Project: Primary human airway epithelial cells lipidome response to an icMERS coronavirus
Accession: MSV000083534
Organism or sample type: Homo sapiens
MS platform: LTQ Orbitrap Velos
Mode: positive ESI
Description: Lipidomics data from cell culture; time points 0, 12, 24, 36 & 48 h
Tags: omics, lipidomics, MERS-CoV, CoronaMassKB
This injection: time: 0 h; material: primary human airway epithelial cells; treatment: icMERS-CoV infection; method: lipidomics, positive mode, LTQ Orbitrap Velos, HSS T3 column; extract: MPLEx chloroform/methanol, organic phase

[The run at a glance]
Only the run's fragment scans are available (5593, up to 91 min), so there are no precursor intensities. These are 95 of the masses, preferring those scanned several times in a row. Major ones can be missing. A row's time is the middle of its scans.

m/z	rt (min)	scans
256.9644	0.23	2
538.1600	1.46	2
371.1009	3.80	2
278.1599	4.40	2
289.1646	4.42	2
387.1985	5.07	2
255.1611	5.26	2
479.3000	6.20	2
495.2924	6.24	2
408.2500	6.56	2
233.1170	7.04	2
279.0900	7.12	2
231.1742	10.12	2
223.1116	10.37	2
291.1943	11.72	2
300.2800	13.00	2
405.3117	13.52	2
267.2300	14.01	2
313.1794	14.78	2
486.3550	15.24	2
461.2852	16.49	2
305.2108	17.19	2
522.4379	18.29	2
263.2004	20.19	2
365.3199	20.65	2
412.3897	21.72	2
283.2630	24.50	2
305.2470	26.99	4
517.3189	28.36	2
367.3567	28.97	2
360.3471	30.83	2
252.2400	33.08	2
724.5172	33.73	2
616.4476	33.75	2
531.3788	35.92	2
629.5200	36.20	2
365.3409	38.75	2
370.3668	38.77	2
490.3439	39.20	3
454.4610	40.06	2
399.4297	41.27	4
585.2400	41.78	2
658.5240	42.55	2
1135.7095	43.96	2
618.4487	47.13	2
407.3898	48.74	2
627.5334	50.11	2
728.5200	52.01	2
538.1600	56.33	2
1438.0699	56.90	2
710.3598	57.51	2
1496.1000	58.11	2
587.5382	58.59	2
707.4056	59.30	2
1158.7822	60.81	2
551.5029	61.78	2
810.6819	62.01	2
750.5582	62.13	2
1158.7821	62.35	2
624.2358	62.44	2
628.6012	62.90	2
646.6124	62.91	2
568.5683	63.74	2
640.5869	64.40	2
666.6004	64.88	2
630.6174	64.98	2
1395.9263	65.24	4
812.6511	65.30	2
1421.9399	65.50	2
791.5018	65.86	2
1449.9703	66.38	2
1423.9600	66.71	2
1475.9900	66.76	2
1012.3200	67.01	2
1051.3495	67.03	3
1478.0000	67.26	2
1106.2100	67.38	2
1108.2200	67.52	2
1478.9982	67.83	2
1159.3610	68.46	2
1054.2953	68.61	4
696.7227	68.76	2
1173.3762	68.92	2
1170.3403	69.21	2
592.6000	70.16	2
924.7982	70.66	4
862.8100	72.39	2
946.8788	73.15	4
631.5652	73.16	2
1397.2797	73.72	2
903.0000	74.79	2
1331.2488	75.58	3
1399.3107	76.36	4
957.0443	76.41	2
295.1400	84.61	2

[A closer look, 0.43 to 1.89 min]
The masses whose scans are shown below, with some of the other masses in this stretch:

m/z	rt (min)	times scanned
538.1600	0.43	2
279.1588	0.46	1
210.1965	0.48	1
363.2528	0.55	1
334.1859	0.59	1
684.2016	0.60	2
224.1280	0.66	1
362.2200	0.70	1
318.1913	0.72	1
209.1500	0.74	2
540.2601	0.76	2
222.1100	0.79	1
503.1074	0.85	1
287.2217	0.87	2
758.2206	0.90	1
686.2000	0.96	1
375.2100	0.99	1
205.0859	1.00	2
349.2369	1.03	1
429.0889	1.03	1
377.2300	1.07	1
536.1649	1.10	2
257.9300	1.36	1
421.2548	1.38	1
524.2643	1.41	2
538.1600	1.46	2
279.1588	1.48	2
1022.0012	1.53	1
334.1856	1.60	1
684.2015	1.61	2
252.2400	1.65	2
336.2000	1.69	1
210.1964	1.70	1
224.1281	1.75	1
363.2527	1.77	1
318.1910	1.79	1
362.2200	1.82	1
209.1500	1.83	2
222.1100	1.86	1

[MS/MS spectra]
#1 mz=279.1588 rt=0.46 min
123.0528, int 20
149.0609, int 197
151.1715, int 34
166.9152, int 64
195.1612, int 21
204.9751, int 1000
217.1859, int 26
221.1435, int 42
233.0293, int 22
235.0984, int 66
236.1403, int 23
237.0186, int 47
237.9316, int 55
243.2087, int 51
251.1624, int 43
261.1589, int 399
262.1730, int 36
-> Ion formula probably C16H23O4+. This scan alone may not settle the call. Some main peaks are unassigned, so the spectrum may be mixed.

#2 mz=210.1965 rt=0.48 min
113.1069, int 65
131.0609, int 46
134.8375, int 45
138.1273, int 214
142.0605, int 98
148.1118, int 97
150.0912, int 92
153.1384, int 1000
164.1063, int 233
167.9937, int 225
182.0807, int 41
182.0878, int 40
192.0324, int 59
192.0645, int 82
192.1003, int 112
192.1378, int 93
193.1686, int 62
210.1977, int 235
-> Ion formula probably C12H24N3+. The call may need more than this one scan.

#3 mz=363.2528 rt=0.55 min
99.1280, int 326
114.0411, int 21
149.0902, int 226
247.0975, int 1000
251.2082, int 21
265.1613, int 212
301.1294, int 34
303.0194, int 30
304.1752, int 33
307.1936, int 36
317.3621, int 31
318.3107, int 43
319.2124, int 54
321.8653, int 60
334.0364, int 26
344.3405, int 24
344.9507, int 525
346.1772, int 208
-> Ion formula probably C22H35O4+. This scan alone may not settle the call. Some main peaks are unassigned, so the spectrum may be mixed.

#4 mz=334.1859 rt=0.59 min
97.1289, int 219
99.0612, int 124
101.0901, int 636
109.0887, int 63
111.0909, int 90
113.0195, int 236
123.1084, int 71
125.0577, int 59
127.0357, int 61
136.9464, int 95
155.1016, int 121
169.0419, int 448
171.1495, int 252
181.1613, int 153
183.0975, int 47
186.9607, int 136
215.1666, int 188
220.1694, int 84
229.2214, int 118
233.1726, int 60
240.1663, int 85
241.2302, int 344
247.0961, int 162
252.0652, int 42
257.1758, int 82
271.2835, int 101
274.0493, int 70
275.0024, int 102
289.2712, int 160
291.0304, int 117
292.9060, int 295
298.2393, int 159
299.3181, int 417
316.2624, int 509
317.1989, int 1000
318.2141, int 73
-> By mass alone: 171.1495 C9H19N2O+, 111.0909 C6H11N2+. No confident formula. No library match.

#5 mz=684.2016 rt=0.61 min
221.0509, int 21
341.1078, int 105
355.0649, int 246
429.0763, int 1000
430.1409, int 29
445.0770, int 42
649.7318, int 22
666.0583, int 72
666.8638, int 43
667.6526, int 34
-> Likely siloxane background ion. This scan alone may not settle the call.

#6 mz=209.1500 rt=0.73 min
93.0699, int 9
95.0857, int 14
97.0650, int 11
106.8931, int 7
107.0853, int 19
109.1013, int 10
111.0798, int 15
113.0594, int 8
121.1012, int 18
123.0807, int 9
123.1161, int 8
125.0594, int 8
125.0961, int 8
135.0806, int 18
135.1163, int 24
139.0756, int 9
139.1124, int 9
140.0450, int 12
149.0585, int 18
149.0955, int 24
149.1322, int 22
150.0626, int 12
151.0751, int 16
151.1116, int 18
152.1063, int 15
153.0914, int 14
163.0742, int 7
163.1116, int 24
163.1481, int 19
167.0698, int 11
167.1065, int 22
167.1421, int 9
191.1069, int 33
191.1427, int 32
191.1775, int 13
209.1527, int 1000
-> By mass alone: 135.1163 C10H15+. No confident formula. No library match.

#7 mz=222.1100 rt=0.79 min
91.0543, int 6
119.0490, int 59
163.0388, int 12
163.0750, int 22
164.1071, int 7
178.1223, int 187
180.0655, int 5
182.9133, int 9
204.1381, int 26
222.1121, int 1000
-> Ion C12H16NO3+, likely [M+H]+ of C12H15NO3; structure open.

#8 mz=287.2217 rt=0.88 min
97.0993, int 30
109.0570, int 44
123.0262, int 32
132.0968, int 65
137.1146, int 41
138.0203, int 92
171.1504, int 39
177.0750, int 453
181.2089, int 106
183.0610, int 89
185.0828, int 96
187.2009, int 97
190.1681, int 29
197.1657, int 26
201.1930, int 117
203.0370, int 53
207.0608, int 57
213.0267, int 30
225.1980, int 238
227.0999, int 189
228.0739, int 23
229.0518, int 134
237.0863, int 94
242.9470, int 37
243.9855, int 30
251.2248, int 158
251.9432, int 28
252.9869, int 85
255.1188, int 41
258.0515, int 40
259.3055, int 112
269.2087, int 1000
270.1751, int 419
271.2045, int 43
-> Ion formula probably C16H31O4+. Some main peaks are unassigned, so the spectrum may be mixed.

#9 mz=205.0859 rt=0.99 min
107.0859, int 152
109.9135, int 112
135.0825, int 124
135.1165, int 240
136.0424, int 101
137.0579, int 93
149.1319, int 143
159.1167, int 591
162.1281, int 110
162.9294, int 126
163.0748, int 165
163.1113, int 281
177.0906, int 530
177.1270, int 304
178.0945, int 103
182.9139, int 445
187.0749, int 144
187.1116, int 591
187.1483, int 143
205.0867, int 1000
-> Precursor loses H2O to 187.0749, CO to 177.0906, C2H2O to 163.0748. Ion formula probably C12H13O3+. The call may need more than this one scan.

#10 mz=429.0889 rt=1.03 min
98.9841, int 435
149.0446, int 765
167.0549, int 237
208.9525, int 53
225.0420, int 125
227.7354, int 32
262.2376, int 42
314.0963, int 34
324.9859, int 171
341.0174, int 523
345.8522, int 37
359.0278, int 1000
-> Likely siloxane background ion.

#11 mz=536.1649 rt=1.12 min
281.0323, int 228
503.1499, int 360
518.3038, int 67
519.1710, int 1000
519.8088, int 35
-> Likely siloxane background ion. This scan alone may not settle the call.

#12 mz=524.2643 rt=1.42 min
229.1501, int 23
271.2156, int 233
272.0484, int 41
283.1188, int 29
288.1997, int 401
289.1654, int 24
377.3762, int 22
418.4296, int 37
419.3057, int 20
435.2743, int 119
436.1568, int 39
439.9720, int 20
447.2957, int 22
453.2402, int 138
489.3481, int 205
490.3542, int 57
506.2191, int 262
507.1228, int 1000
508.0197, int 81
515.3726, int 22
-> The ion is C23H38N7O5S+. This scan alone may not settle the call.

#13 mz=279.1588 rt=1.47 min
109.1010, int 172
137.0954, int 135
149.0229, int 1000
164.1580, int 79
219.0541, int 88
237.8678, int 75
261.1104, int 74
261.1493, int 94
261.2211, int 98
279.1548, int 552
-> Ion C16H23O4+, likely [M+H]+ of C16H22O4; structure open.

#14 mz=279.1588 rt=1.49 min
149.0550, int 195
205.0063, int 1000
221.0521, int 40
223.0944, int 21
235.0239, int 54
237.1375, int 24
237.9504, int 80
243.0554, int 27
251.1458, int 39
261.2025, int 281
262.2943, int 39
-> The ion is C16H23O4+. This scan alone may not settle the call. Some main peaks are unassigned, so the spectrum may be mixed.

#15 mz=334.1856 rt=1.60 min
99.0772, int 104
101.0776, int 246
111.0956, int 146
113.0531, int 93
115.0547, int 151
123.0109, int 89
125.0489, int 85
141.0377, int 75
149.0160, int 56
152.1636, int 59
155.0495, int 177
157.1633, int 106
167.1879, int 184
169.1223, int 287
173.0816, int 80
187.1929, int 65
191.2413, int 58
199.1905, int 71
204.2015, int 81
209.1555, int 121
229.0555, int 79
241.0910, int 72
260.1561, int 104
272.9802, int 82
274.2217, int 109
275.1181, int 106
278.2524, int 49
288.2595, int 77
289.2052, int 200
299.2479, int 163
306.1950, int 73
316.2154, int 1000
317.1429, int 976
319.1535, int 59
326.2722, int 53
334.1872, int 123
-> By mass alone: 169.1223 C10H17O2+, 115.0547 C9H7+. No confident formula. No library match.

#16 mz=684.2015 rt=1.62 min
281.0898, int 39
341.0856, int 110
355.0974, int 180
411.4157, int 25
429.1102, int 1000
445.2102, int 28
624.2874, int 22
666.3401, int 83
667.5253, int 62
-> Likely siloxane background ion. This scan alone may not settle the call.

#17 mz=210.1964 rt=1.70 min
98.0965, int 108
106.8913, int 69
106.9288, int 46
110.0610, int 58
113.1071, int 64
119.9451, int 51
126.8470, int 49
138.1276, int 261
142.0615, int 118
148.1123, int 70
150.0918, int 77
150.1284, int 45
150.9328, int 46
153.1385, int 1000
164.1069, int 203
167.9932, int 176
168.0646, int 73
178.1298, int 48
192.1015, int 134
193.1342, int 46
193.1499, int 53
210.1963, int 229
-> Ion formula probably C12H24N3+. The call may need more than this one scan.

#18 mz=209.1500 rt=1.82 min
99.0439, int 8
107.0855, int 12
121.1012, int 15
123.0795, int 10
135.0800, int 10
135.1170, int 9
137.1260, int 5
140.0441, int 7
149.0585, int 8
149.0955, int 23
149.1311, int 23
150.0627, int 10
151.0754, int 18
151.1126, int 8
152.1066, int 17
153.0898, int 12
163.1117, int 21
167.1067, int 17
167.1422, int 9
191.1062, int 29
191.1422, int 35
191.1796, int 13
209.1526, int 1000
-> No confident formula. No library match.

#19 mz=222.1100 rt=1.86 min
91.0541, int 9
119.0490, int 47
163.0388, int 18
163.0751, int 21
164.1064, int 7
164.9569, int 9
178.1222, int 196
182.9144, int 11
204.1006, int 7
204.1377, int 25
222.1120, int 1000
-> Ion C12H16NO3+, likely [M+H]+ of C12H15NO3; structure open.

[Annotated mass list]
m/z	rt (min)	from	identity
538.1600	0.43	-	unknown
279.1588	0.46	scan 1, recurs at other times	tentatively C16H23O4+ (the spectrum may be mixed) (perhaps background, or a peak's tail)
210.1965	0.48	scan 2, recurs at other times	tentatively C12H24N3+ (perhaps background, or a peak's tail)
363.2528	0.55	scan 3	tentatively C22H35O4+ (the spectrum may be mixed)
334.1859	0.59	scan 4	unknown
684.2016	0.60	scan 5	probably a siloxane background ion
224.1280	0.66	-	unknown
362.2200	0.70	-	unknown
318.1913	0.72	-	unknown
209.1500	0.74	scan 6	unknown
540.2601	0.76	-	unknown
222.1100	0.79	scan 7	probably C12H15NO3 [M+H]+
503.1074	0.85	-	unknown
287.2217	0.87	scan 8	tentatively C16H31O4+ (the spectrum may be mixed)
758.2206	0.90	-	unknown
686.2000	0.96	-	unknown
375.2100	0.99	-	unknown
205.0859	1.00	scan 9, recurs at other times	tentatively C12H13O3+ (perhaps background, or a peak's tail)
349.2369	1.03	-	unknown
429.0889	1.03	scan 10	probably a siloxane background ion
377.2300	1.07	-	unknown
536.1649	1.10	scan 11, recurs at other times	probably a siloxane background ion (perhaps background, or a peak's tail)
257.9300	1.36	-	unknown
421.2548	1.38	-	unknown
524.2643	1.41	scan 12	probably C23H38N7O5S+
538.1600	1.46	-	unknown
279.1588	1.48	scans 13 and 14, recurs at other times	probably C16H22O4 [M+H]+ (perhaps background, or a peak's tail)
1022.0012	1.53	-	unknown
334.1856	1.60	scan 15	unknown
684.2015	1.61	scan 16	probably a siloxane background ion
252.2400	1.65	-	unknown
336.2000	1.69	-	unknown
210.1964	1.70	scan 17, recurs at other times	tentatively C12H24N3+ (perhaps background, or a peak's tail)
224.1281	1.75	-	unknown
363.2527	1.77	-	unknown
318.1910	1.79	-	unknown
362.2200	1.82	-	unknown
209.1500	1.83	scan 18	unknown
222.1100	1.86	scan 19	probably C12H15NO3 [M+H]+